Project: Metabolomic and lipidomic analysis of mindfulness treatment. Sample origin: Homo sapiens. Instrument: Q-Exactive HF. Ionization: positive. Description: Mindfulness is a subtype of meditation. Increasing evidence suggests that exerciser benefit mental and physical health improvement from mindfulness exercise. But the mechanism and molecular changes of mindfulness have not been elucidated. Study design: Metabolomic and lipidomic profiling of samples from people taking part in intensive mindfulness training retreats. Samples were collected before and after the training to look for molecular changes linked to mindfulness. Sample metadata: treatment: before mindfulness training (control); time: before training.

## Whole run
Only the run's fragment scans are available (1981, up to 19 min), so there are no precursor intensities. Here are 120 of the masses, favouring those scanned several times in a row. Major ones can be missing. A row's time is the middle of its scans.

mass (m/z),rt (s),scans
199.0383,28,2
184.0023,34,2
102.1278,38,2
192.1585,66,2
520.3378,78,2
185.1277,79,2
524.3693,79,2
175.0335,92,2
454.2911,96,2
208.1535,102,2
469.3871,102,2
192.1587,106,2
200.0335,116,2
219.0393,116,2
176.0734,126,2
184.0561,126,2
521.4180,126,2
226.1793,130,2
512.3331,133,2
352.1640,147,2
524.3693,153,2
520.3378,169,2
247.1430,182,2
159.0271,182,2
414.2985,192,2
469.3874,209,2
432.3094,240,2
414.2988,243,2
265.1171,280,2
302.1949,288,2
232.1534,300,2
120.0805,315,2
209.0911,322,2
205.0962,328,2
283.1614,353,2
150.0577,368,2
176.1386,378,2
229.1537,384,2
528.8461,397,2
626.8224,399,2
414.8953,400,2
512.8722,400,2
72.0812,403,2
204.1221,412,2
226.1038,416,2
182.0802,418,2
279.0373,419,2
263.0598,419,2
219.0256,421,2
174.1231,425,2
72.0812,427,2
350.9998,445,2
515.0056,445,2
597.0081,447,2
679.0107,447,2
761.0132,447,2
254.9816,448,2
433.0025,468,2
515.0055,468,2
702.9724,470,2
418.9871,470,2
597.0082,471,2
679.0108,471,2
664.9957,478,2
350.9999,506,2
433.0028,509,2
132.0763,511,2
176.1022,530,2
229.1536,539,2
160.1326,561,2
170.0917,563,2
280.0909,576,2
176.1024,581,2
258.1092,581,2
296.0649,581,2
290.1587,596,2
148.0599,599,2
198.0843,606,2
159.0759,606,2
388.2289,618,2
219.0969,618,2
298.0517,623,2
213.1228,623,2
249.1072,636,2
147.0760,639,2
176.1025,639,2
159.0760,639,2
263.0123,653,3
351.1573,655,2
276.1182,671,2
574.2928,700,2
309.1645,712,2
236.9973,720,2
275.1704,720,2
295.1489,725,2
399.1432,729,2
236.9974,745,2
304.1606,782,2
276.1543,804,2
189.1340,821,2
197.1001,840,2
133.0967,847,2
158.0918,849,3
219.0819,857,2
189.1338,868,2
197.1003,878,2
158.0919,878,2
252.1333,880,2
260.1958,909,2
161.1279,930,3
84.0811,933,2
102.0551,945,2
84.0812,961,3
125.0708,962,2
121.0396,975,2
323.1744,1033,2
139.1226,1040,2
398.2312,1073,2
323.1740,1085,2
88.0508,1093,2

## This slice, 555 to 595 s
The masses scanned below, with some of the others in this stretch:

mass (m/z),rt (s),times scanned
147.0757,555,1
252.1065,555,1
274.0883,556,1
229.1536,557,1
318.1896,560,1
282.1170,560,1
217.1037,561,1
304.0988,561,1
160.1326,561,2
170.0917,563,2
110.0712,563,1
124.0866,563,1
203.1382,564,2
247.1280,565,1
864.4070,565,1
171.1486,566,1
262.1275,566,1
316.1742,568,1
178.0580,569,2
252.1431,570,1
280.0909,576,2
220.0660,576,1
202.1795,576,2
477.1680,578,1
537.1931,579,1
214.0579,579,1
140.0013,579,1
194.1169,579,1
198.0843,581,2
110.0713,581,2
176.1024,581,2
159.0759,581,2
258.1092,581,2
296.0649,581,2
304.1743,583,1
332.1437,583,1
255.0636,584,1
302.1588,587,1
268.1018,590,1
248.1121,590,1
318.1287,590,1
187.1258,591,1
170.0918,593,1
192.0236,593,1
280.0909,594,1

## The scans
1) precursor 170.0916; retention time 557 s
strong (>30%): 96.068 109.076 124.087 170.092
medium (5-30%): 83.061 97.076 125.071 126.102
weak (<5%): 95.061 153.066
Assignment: C7H12N3O2+; most likely C7H11N3O2 as [M+H]+. No structure assigned. (p = 1.00). Likely class: Carboxylic acids and derivatives.
Annotated peaks: m/z 83.061 C4H7N2+ (loss of C3H5NO2); m/z 95.061 C5H7N2+ (loss of C2H5NO2); m/z 97.076 C5H9N2+ (loss of C2H3NO2); m/z 109.076 C6H9N2+ (loss of CH3NO2); m/z 124.087 C6H10N3+ (loss of CH2O2); m/z 125.071 C6H9N2O+ (loss of CH3NO); m/z 126.102 C6H12N3+ (loss of CO2); m/z 153.066 C7H9N2O2+ (loss of NH3); m/z 170.092 C7H12N3O2+ (precursor)
Possible structures for C7H11N3O2 [M+H]+ (probability): 0.46 3-methylhistidine, Cn1cncc1CC(N)C(=O)O; 0.19 1-Methyl-L-histidine, Cn1cnc(CC(N)C(=O)O)c1; 0.35 other

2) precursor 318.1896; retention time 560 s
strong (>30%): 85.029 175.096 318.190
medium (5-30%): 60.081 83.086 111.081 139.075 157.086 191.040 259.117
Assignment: A weak lead: CAR 8:1;O2, C15H27NO6, [M+H]+. (p = 0.52).
Annotated peaks: m/z 60.081 C3H10N+; m/z 83.086 C6H11+; m/z 85.029 C4H5O2+; m/z 111.081 C7H11O+; m/z 139.075 C8H11O2+; m/z 157.086 C8H13O3+; m/z 175.096 C8H15O4+; m/z 259.117 C12H19O6+ (loss of C3H9N); m/z 318.190 C15H28NO6+ (precursor)

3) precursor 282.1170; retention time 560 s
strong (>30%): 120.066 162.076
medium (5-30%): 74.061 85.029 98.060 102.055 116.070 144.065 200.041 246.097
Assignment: Composition C10H20NO8+; not identified further. (p = 0.99).
Annotated peaks: m/z 74.061 C3H8NO+; m/z 85.029 C4H5O2+; m/z 98.060 C5H8NO+; m/z 102.055 C4H8NO2+; m/z 116.070 C5H10NO2+; m/z 120.066 C4H10NO3+; m/z 144.065 C6H10NO3+; m/z 162.076 C6H12NO4+; m/z 200.041 C4H10NO8+ (loss of C6H10); m/z 246.097 C10H16NO6+ (loss of 2 H2O)

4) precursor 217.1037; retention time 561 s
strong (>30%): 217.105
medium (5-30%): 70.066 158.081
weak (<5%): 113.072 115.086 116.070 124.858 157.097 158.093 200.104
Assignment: Fragments with one fitting formula: 158.081 C7H12NO3+, 157.097 C7H13N2O2+, 115.086 C5H11N2O+. No confident formula. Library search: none.

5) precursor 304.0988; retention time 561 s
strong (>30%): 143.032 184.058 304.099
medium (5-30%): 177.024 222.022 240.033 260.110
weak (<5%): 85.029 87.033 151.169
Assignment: Composition C10H19NNaO8+; not identified further. (p = 0.94).
Annotated peaks: m/z 143.032 C4H8NaO4+; m/z 184.058 C6H11NNaO4+; m/z 222.022 C4H9NNaO8+ (loss of C6H10); m/z 260.110 C9H19NNaO6+ (loss of CO2); m/z 304.099 C10H19NNaO8+ (precursor)

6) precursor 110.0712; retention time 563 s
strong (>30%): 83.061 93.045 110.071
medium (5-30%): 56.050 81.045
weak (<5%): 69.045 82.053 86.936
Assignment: C5H8N3+; most likely C5H7N3 as [M+H]+. No structure assigned. (p = 0.91).
Annotated peaks: m/z 56.050 C3H6N+ (loss of C2H2N2); m/z 81.045 C4H5N2+ (loss of CH3N); m/z 83.061 C4H7N2+ (loss of HCN); m/z 93.045 C5H5N2+ (loss of NH3); m/z 110.071 C5H8N3+ (precursor)
Possible structures for C5H7N3 [M+H]+ (probability): 0.07 2-(1H-imidazol-5-yl)ethenamine, NC=Cc1cnc[nH]1; 0.04 3,4-diaminopyridine, N=c1cc[nH]cc1N; 0.89 other

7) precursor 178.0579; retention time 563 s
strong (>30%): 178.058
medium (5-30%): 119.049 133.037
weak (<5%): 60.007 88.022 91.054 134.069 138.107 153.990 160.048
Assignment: C6H9N3NaO2+; most likely C6H9N3O2 as [M+Na]+. No structure assigned. (p = 0.98).
Annotated peaks: m/z 133.037 C5H6N2NaO+ (loss of CH3NO); m/z 134.069 C5H9N3Na+ (loss of CO2); m/z 160.048 C6H7N3NaO+ (loss of H2O); m/z 178.058 C6H9N3NaO2+ (precursor)
Possible structures for C6H9N3O2 [M+Na]+ (probability): 0.46 histidine, NC(Cc1c[nH]cn1)C(=O)O; 0.54 other

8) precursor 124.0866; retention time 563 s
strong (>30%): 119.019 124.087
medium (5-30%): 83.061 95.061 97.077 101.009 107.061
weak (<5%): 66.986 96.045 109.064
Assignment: Ion formula probably C6H10N3+. A better scan would help confirm this.

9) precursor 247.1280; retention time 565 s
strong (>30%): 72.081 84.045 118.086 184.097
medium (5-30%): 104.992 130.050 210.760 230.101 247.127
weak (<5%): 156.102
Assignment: [M+H]+ of C10H18N2O5, probably gamma-glutamylvaline, CC(C)C(NC(=O)CCC(N)C(=O)O)C(=O)O. (p = 0.70). Likely class: Carboxylic acids and derivatives.
Annotated peaks: m/z 72.081 C4H10N+ valine immonium; m/z 84.045 C4H6NO+; m/z 118.086 C5H12NO2+ (*NC(C(=O)O)C(C)C); m/z 130.050 C5H8NO3+ (*C(=O)CCC(N)C(=O)O); m/z 184.097 C9H14NO3+ (loss of CH5NO2); m/z 230.101 C10H16NO5+ (loss of NH3); m/z 247.127 C10H19N2O5+ (precursor)
Possible structures for C10H18N2O5 [M+H]+ (probability): 0.70 gamma-glutamylvaline, CC(C)C(NC(=O)CCC(N)C(=O)O)C(=O)O; 0.04 2-amino-5-[[(1S)-1-carboxybutyl]amino]-5-oxopentanoic acid, CCCC(NC(=O)CCC(N)C(=O)O)C(=O)O; 0.26 other

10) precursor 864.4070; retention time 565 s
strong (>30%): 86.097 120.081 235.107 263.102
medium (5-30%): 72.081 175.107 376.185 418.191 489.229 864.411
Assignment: C38H58N9O14+; most likely C38H57N9O14 as [M+H]+. No structure assigned. (p = 0.74).
Annotated peaks: m/z 72.081 C4H10N+; m/z 86.097 C5H12N+; m/z 120.081 C8H10N+; m/z 175.107 C7H15N2O3+; m/z 235.107 C12H15N2O3+; m/z 263.102 C13H15N2O4+; m/z 864.411 C38H58N9O14+ (precursor)
Possible structures for C38H57N9O14 [M+H]+ (probability): 0.17 CC(C)CC(NC(=O)C(Cc1ccccc1)NC(=O)C(N)CC(=O)O)C(=O)NC(C)C(=O)NC(CCC(=O)O)C(=O)NCC(=O)NCC(=O)NCC(=O)NC(C(=O)O)C(C)C (in silico); 0.83 other

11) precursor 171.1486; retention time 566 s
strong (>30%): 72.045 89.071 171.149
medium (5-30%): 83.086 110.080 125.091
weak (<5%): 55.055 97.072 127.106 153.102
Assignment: C9H19N2O+; most likely C9H18N2O as [M+H]+. No structure assigned. (p = 0.88).
Annotated peaks: m/z 55.055 C4H7+; m/z 72.045 C3H6NO+ (loss of C6H13N); m/z 83.086 C6H11+ (loss of C3H8N2O); m/z 89.071 C3H9N2O+ (loss of C6H10); m/z 171.149 C9H19N2O+ (precursor)
Possible structures for C9H18N2O [M+H]+ (probability): 0.27 3-Cyclohexyl-1,1-dimethylurea, CN(C)C(=O)NC1CCCCC1; 0.73 other

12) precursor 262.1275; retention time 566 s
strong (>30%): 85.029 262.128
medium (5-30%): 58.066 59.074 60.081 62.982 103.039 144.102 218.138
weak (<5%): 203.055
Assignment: Level 3: CAR 4:1;O2 | C11H19NO6 | [M+H]+.
Annotated peaks: m/z 58.066 C3H8N+; m/z 60.081 C3H10N+; m/z 85.029 C4H5O2+; m/z 103.039 C4H7O3+; m/z 144.102 C7H14NO2+; m/z 218.138 C10H20NO4+ (loss of CO2); m/z 262.128 C11H20NO6+ (precursor)

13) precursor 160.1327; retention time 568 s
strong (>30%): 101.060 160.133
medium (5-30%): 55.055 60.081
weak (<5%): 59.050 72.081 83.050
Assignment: Composition C8H18NO2+; not identified further. (p = 1.00).
Annotated peaks: m/z 55.055 C4H7+; m/z 60.081 C3H10N+; m/z 83.050 C5H7O+; m/z 101.060 C5H9O2+ (loss of C3H9N); m/z 160.133 C8H18NO2+ (precursor)

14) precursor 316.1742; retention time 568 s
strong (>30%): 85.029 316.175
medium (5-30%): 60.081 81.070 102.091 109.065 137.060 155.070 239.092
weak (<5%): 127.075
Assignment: Fragments are those of a acylcarnitine. Mass fits CAR 8:2;O2, C15H25NO6, as [M+H]+. The places of the oxygens and of any double bond are not determined.
Annotated peaks: m/z 60.081 C3H10N+; m/z 81.070 C6H9+; m/z 85.029 C4H5O2+; m/z 102.091 C5H12NO+; m/z 109.065 C7H9O+; m/z 127.075 C7H11O2+; m/z 137.060 C8H9O2+; m/z 155.070 C8H11O3+; m/z 239.092 C12H15O5+; m/z 316.175 C15H26NO6+ (precursor)

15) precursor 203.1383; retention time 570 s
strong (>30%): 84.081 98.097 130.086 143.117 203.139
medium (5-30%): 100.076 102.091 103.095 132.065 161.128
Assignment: [M+H]+ of C9H18N2O3, probably N2-acetyl,N6-methyllysine, CNCCCCC(NC(C)=O)C(=O)O. (p = 0.74).
Annotated peaks: m/z 84.081 C5H10N+; m/z 98.097 C6H12N+; m/z 100.076 C5H10NO+; m/z 102.091 C5H12NO+; m/z 130.086 C6H12NO2+ (loss of C3H7NO); m/z 132.065 C5H10NO3+ (*CC(NC(C)=O)C(=O)O); m/z 143.117 C7H15N2O+ (loss of C2H4O2); m/z 161.128 C7H17N2O2+ (loss of C2H2O); m/z 203.139 C9H19N2O3+ (precursor)
Possible structures for C9H18N2O3 [M+H]+ (probability): 0.74 N2-acetyl,N6-methyllysine, CNCCCCC(NC(C)=O)C(=O)O; 0.26 other

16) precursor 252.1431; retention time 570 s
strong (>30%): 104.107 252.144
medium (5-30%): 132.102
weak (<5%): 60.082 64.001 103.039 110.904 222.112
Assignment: C10H22NO6+; most likely C10H22NO6 as [M]+. No structure assigned. (p = 0.80).
Annotated peaks: m/z 104.107 C5H14NO+; m/z 132.102 C6H14NO2+; m/z 252.144 C10H22NO6+ (precursor)
Possible structures for C10H22NO6 [M]+ (probability): 0.20 C[N+](C)(C)CCOC(=O)C(O)C(O)C(O)CO (in silico); 0.80 other

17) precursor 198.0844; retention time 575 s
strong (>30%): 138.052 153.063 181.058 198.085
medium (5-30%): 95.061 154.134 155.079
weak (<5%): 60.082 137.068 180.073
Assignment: Citrulline, C6H13N3O3, [M+Na]+, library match (level 2). SMILES NC(=O)NCCCC(N)C(=O)O Isomers are not excluded. (Carboxylic acids and derivatives).
Annotated peaks: m/z 137.068 C5H10N2NaO+ (loss of CH3NO2); m/z 138.052 C5H9NNaO2+ (loss of CH4N2O); m/z 153.063 C5H10N2NaO2+ (loss of CH3NO); m/z 155.079 C5H12N2NaO2+ (loss of HNCO); m/z 181.058 C6H10N2NaO3+ (loss of NH3); m/z 198.085 C6H13N3NaO3+ (precursor)

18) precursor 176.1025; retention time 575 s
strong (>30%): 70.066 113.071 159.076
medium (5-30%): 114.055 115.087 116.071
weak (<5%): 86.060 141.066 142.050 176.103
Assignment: Appears at about the same time as scan 17, and the two masses fit one molecule, C6H13N3O3, as [M+Na]+ there and [M+H]+ here. Citrulline, C6H13N3O3, [M+H]+, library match (level 2). SMILES NC(=O)NCCCC(N)C(=O)O. (Organic acids and derivatives / Carboxylic acids and derivatives).
Annotated peaks: m/z 70.066 C4H8N+; m/z 86.060 C4H8NO+ (loss of C2H6N2O2); m/z 113.071 C5H9N2O+ (loss of CH5NO2); m/z 114.055 C5H8NO2+ (loss of CH6N2O); m/z 115.087 C5H11N2O+ (loss of CH3NO2); m/z 116.071 C5H10NO2+ (*CCCC(N)C(=O)O); m/z 141.066 C6H9N2O2+ (loss of H2O + NH3); m/z 159.076 C6H11N2O3+ (loss of NH3); m/z 176.103 C6H14N3O3+ (precursor)

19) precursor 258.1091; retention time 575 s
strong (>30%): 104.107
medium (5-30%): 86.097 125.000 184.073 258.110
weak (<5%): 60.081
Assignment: Level 2: Glycero-3-phosphocholine | C8H21NO6P | [M]+ | C[N+](C)(C)CCOP(=O)(O)OCC(O)CO Isomers are not excluded.
Annotated peaks: m/z 60.081 C3H10N+; m/z 86.097 C5H12N+; m/z 104.107 C5H14NO+; m/z 125.000 C2H6O4P+; m/z 184.073 C5H15NO4P+ (loss of C3H6O2); m/z 258.110 C8H21NO6P+ (precursor)

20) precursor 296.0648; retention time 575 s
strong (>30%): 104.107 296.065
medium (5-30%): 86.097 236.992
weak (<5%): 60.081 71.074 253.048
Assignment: Best structure, with high confidence: Glycero-3-phosphocholine, C[N+](C)(C)CCOP(=O)([O-])OCC(O)CO (C8H20NO6P, [M+K]+). (p = 0.95). Likely class: Glycerophospholipids.
Annotated peaks: m/z 86.097 C5H12N+; m/z 104.107 C5H14NO+ choline; m/z 236.992 C5H11KO6P+ (*CCOP(=O)([O-])OCC(O)CO); m/z 296.065 C8H20KNO6P+ (precursor)
Possible structures for C8H20NO6P [M+K]+ (probability): 0.95 Glycero-3-phosphocholine, C[N+](C)(C)CCOP(=O)([O-])OCC(O)CO; 0.05 other

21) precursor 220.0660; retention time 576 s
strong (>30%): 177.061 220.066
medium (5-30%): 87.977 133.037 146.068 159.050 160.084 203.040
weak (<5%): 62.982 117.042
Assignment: Comes out with scan 17, and the two masses fit one molecule, C6H13N3O3, as [M+Na]+ there and [M+2Na-H]+ here. From this scan alone: Losses from the precursor: NH3 to 203.040, HNCO to 177.061. No confident formula. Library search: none.

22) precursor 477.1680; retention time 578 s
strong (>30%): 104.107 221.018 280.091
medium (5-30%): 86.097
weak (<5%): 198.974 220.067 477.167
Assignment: Fragments with one fitting formula: 104.107 C5H14NO+, 86.097 C5H12N+. Commonly read as 104.107 (choline), though other structures fit. No confident formula. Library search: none.

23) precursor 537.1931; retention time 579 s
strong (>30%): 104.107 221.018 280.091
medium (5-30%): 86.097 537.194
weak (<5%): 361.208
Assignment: Elutes with scan 20, and the two masses fit one molecule, C8H20NO6P, as [M+K]+ there and [2M+Na]+ here. So this ion is probably C16H40N2NaO12P2+.
Annotated peaks: m/z 86.097 C5H12N+; m/z 104.107 C5H14NO+; m/z 280.091 C8H20NNaO6P+; m/z 537.194 C16H40N2NaO12P2+ (precursor)

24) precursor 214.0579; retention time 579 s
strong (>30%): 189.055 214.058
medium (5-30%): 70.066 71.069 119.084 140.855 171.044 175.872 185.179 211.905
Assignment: Comes out with scan 17, and the two masses fit one molecule, C6H13N3O3, as [M+Na]+ there and [M+K]+ here. That would make the ion C6H13KN3O3+.

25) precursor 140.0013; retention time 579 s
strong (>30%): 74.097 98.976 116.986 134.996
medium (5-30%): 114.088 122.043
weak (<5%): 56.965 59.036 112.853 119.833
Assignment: Reads as inorganic or metal-containing ion. A better scan would help confirm this. (p = 0.78)

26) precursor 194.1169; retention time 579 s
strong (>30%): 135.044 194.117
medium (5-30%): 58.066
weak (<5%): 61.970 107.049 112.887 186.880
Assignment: [M]+ of C11H16NO2; best candidate, uncertain: (4-carboxyphenyl)methyl-trimethylazanium, C[N+](C)(C)Cc1ccc(C(=O)O)cc1. (p = 0.58).
Annotated peaks: m/z 58.066 C3H8N+; m/z 135.044 C8H7O2+ (loss of C3H9N); m/z 194.117 C11H16NO2+ (precursor)
Possible structures for C11H16NO2 [M]+ (probability): 0.58 (4-carboxyphenyl)methyl-trimethylazanium, C[N+](C)(C)Cc1ccc(C(=O)O)cc1; 0.06 (3-carboxyphenyl)methyl-trimethylazanium, C[N+](C)(C)Cc1cccc(C(=O)O)c1; 0.36 other

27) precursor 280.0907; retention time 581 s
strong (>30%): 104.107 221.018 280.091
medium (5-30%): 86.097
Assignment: Best structure, with high confidence: Glycero-3-phosphocholine, C[N+](C)(C)CCOP(=O)([O-])OCC(O)CO (C8H20NO6P, [M+Na]+). (p = 0.98). Likely class: Glycerophospholipids.
Annotated peaks: m/z 86.097 C5H12N+; m/z 104.107 C5H14NO+ choline; m/z 221.018 C5H11NaO6P+ (*CCOP(=O)([O-])OCC(O)CO); m/z 280.091 C8H20NNaO6P+ (precursor)
Possible structures for C8H20NO6P [M+Na]+ (probability): 0.98 Glycero-3-phosphocholine, C[N+](C)(C)CCOP(=O)([O-])OCC(O)CO; 0.02 other

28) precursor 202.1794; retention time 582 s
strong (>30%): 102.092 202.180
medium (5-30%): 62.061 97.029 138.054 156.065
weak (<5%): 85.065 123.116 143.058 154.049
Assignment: [M+H]+ of C11H23NO2; best candidate, uncertain: 4-Hydroxy-1-(2-hydroxyethyl)-2,2,6,6-tetramethylpiperidine, CC1(C)CC(O)CC(C)(C)N1CCO. (p = 0.70).
Annotated peaks: m/z 62.061 C2H8NO+; m/z 102.092 C5H12NO+; m/z 202.180 C11H24NO2+ (precursor)
Possible structures for C11H23NO2 [M+H]+ (probability): 0.70 4-Hydroxy-1-(2-hydroxyethyl)-2,2,6,6-tetramethylpiperidine, CC1(C)CC(O)CC(C)(C)N1CCO; 0.30 other

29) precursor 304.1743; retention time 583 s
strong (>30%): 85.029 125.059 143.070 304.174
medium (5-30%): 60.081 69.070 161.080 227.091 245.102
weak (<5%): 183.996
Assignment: Fragments are those of a acylcarnitine. Mass fits CAR 7:1;O2, C14H25NO6, as [M+H]+. The places of the oxygens and of any double bond are not determined.
Annotated peaks: m/z 60.081 C3H10N+; m/z 69.070 C5H9+; m/z 85.029 C4H5O2+; m/z 125.059 C7H9O2+; m/z 143.070 C7H11O3+; m/z 161.080 C7H13O4+; m/z 227.091 C11H15O5+; m/z 245.102 C11H17O6+ (loss of C3H9N); m/z 304.174 C14H26NO6+ (precursor)

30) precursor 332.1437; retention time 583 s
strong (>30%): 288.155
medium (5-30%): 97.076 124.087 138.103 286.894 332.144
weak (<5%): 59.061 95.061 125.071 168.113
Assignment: Losses from the precursor: CO2 to 288.155. Tentative formulas, best first: C13H22N3O7+, score 0.80. If right, neutral C13H21N3O7, [M+H]+. Under C13H22N3O7+: fragment formulas: 288.155 C12H22N3O5+, 168.113 C8H14N3O+, 138.103 C7H12N3+, 125.071 C6H9N2O+, 124.087 C6H10N3+, 97.076 C5H9N2+, 95.061 C5H7N2+, 59.061 C2H7N2+. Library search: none.

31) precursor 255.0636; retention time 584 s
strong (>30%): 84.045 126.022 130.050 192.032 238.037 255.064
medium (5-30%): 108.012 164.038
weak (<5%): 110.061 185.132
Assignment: [M+H]+ of C7H14N2O6S, probably Glutaurine, NC(CCC(=O)NCCS(=O)(=O)O)C(=O)O. (p = 0.81). Likely class: Carboxylic acids and derivatives.
Annotated peaks: m/z 84.045 C4H6NO+; m/z 108.012 C2H6NO2S+; m/z 126.022 C2H8NO3S+; m/z 130.050 C5H8NO3+ (*C(=O)CCC(N)C(=O)O); m/z 164.038 C5H10NO3S+ (loss of C2H5NO3); m/z 192.032 C6H10NO4S+ (loss of CH5NO2); m/z 238.037 C7H12NO6S+ (loss of NH3); m/z 255.064 C7H15N2O6S+ (precursor)
Possible structures for C7H14N2O6S [M+H]+ (probability): 0.81 Glutaurine, NC(CCC(=O)NCCS(=O)(=O)O)C(=O)O; 0.19 other

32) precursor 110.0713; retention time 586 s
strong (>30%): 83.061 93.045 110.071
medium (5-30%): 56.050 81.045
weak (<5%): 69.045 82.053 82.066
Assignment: C5H8N3+; most likely C5H7N3 as [M+H]+. No structure assigned. (p = 0.91).
Annotated peaks: m/z 56.050 C3H6N+ (loss of C2H2N2); m/z 81.045 C4H5N2+ (loss of CH3N); m/z 83.061 C4H7N2+ (loss of HCN); m/z 93.045 C5H5N2+ (loss of NH3); m/z 110.071 C5H8N3+ (precursor)
Possible structures for C5H7N3 [M+H]+ (probability): 0.07 2-(1H-imidazol-5-yl)ethenamine, NC=Cc1cnc[nH]1; 0.04 3,4-diaminopyridine, N=c1cc[nH]cc1N; 0.89 other

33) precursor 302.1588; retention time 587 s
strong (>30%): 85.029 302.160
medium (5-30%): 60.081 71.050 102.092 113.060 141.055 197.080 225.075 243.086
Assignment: acylcarnitine; CAR 7:2;O2; C14H23NO6; [M+H]+. Only the carbons, unsaturation and extra oxygens of the chain are known.
Annotated peaks: m/z 60.081 C3H10N+; m/z 71.050 C4H7O+; m/z 85.029 C4H5O2+; m/z 102.092 C5H12NO+; m/z 113.060 C6H9O2+; m/z 141.055 C7H9O3+; m/z 197.080 C10H13O4+; m/z 225.075 C11H13O5+; m/z 243.086 C11H15O6+ (loss of C3H9N); m/z 302.160 C14H24NO6+ (precursor)

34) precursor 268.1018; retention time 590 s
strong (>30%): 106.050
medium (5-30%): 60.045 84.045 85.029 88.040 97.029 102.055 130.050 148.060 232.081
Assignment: Composition C9H18NO8+; not identified further. (p = 1.00).
Annotated peaks: m/z 60.045 C2H6NO+; m/z 84.045 C4H6NO+; m/z 85.029 C4H5O2+; m/z 88.040 C3H6NO2+; m/z 97.029 C5H5O2+; m/z 102.055 C4H8NO2+; m/z 106.050 C3H8NO3+; m/z 130.050 C5H8NO3+; m/z 148.060 C5H10NO4+; m/z 232.081 C9H14NO6+ (loss of 2 H2O)

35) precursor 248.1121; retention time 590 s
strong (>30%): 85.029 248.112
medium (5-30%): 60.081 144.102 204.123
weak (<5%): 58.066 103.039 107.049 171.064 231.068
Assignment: Putatively Malonylcarnitine (C10H17NO6, [M+H]+): C[N+](C)(C)CC(CC(=O)[O-])OC(=O)CC(=O)O.
Annotated peaks: m/z 58.066 C3H8N+ dimethyliminium; m/z 60.081 C3H10N+ protonated trimethylamine; m/z 85.029 C4H5O2+ acylcarnitine marker; m/z 144.102 C7H14NO2+ (*C(CC(=O)[O-])C[N+](C)(C)C); m/z 204.123 C9H18NO4+ (loss of CO2); m/z 248.112 C10H18NO6+ (precursor)

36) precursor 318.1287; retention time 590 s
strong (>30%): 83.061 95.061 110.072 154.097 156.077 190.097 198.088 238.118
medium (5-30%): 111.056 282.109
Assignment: C12H20N3O7+; most likely C12H19N3O7 as [M+H]+. No structure assigned. (p = 0.99). Likely class: Carboxylic acids and derivatives.
Annotated peaks: m/z 83.061 C4H7N2+; m/z 95.061 C5H7N2+; m/z 110.072 C5H8N3+; m/z 111.056 C5H7N2O+; m/z 154.097 C7H12N3O+; m/z 156.077 C6H10N3O2+; m/z 190.097 C10H12N3O+; m/z 198.088 C8H12N3O3+; m/z 238.118 C11H16N3O3+ (loss of CH4O4); m/z 282.109 C12H16N3O5+ (loss of 2 H2O)
Possible structures for C12H19N3O7 [M+H]+ (probability): 0.14 O=CC(NC(Cc1cnc[nH]1)C(=O)O)C(O)C(O)C(O)CO (in silico); 0.04 O=C(O)C(Cc1cnc[nH]1)NC1OC(CO)C(O)C(O)C1O; 0.82 other

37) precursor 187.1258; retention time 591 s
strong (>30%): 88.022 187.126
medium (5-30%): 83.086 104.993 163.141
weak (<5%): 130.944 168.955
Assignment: [M+H]+ of C9H18N2S; a weak lead is 3-cyclohexyl-1,1-dimethylthiourea, CN(C)C(=S)NC1CCCCC1 or something close to it. (p = 0.52).
Annotated peaks: m/z 83.086 C6H11+; m/z 88.022 C3H6NS+ (loss of C6H13N); m/z 187.126 C9H19N2S+ (precursor)
Possible structures for C9H18N2S [M+H]+ (probability): 0.43 3-cyclohexyl-1,1-dimethylthiourea, CN(C)C(=S)NC1CCCCC1; 0.57 other

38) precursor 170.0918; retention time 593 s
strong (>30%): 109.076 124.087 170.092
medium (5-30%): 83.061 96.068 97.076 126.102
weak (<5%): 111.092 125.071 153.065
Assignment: C7H12N3O2+; most likely C7H11N3O2 as [M+H]+. No structure assigned. (p = 1.00). Likely class: Carboxylic acids and derivatives.
Annotated peaks: m/z 83.061 C4H7N2+ (loss of C3H5NO2); m/z 97.076 C5H9N2+ (loss of C2H3NO2); m/z 109.076 C6H9N2+ (loss of CH3NO2); m/z 124.087 C6H10N3+ (loss of CH2O2); m/z 125.071 C6H9N2O+ (loss of CH3NO); m/z 126.102 C6H12N3+ (loss of CO2); m/z 170.092 C7H12N3O2+ (precursor)
Possible structures for C7H11N3O2 [M+H]+ (probability): 0.30 3-methylhistidine, Cn1cncc1CC(N)C(=O)O; 0.19 1-Methyl-L-histidine, Cn1cnc(CC(N)C(=O)O)c1; 0.51 other

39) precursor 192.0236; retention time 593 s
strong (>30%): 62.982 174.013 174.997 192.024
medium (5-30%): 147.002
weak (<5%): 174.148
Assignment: Losses from the precursor: NH3 to 174.997, H2O to 174.013, CH3NO to 147.002, C5H7NO3 to 62.982. No confident formula. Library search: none.

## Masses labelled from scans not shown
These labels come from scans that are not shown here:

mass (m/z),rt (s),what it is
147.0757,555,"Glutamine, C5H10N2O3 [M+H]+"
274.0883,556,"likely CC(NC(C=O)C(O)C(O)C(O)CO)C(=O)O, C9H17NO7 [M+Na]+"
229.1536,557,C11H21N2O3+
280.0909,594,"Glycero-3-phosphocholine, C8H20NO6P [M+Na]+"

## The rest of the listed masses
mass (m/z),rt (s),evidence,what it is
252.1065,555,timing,probably [M+H]+ of the molecule that gives 274.0883 (likely CC(NC(C=O)C(O)C(O)C(O)CO)C(=O)O)
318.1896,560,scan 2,"tentatively CAR 8:1;O2, C15H27NO6 [M+H]+"
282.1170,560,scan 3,C10H20NO8+
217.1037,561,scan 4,no label
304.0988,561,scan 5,C10H19NNaO8+
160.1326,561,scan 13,C8H18NO2+
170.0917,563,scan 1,probably C7H11N3O2 [M+H]+
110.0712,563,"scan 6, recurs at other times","probably C5H7N3 [M+H]+ (perhaps background, or a peak's tail)"
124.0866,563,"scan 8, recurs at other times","tentatively C6H10N3+ (perhaps background, or a peak's tail)"
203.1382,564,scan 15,"likely N2-acetyl,N6-methyllysine, C9H18N2O3 [M+H]+"
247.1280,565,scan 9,"likely gamma-glutamylvaline, C10H18N2O5 [M+H]+"
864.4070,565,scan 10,probably C38H57N9O14 [M+H]+
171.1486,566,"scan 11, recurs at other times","probably C9H18N2O [M+H]+ (perhaps background, or a peak's tail)"
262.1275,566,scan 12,"CAR 4:1;O2, C11H19NO6 [M+H]+"
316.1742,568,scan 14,"CAR 8:2;O2, C15H25NO6 [M+H]+"
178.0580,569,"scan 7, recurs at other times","probably C6H9N3O2 [M+Na]+ (perhaps background, or a peak's tail)"
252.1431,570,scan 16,probably C10H22NO6 [M]+
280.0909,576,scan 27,"Glycero-3-phosphocholine, C8H20NO6P [M+Na]+"
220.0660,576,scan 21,no label
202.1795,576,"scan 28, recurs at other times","tentatively 4-Hydroxy-1-(2-hydroxyethyl)-2,2,6,6-tetramethylpiperidine, C11H23NO2 [M+H]+, usually a lab contaminant (perhaps background, or a peak's tail)"
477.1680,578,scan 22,no label
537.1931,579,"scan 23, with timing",probably [2M+Na]+ of the molecule that gives 280.0909 (Glycero-3-phosphocholine)
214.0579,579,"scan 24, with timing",probably [M+K]+ of the molecule that gives 176.1024 (putatively Citrulline)
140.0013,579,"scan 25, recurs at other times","probably an inorganic or metal-containing ion (perhaps background, or a peak's tail)"
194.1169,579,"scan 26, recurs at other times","tentatively (4-carboxyphenyl)methyl-trimethylazanium, C11H16NO2 [M]+, usually a lab contaminant (perhaps background, or a peak's tail)"
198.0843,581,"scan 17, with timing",probably [M+Na]+ of the molecule that gives 176.1024 (putatively Citrulline)
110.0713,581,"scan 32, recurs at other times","probably C5H7N3 [M+H]+ (perhaps background, or a peak's tail)"
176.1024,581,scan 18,"putatively Citrulline, C6H13N3O3 [M+H]+"
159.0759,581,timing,probably [M+H-NH3]+ of the molecule that gives 176.1024 (putatively Citrulline)
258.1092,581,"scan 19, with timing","putatively Glycero-3-phosphocholine, C8H21NO6P [M]+, though it may just be [M+H]+ of the molecule that gives 296.0649 (Glycero-3-phosphocholine)"
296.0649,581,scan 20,"Glycero-3-phosphocholine, C8H20NO6P [M+K]+"
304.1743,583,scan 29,"CAR 7:1;O2, C14H25NO6 [M+H]+"
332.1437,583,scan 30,no label
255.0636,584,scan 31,"likely Glutaurine, C7H14N2O6S [M+H]+"
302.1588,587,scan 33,"CAR 7:2;O2, C14H23NO6 [M+H]+"
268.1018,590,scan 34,C9H18NO8+
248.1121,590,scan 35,"putatively Malonylcarnitine, C10H17NO6 [M+H]+"
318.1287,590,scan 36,probably C12H19N3O7 [M+H]+
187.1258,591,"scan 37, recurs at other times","tentatively 3-cyclohexyl-1,1-dimethylthiourea or an isomer, C9H18N2S [M+H]+ (perhaps background, or a peak's tail)"
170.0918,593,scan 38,probably C7H11N3O2 [M+H]+
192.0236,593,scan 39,no label

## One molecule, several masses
- At 556 s, 2 masses probably come from one molecule, likely CC(NC(C=O)C(O)C(O)C(O)CO)C(=O)O (C9H17NO7): 274.0883 [M+Na]+ and 252.1065 [M+H]+.
- At 576 s, 2 masses probably come from one molecule, Glycero-3-phosphocholine (C8H20NO6P): 280.0909 [M+Na]+ and 537.1931 [2M+Na]+.
- At 581 s, 4 masses probably come from one molecule, putatively Citrulline (C6H13N3O3): 176.1024 [M+H]+, 198.0843 [M+Na]+, 214.0579 [M+K]+ and 159.0759 [M+H-NH3]+.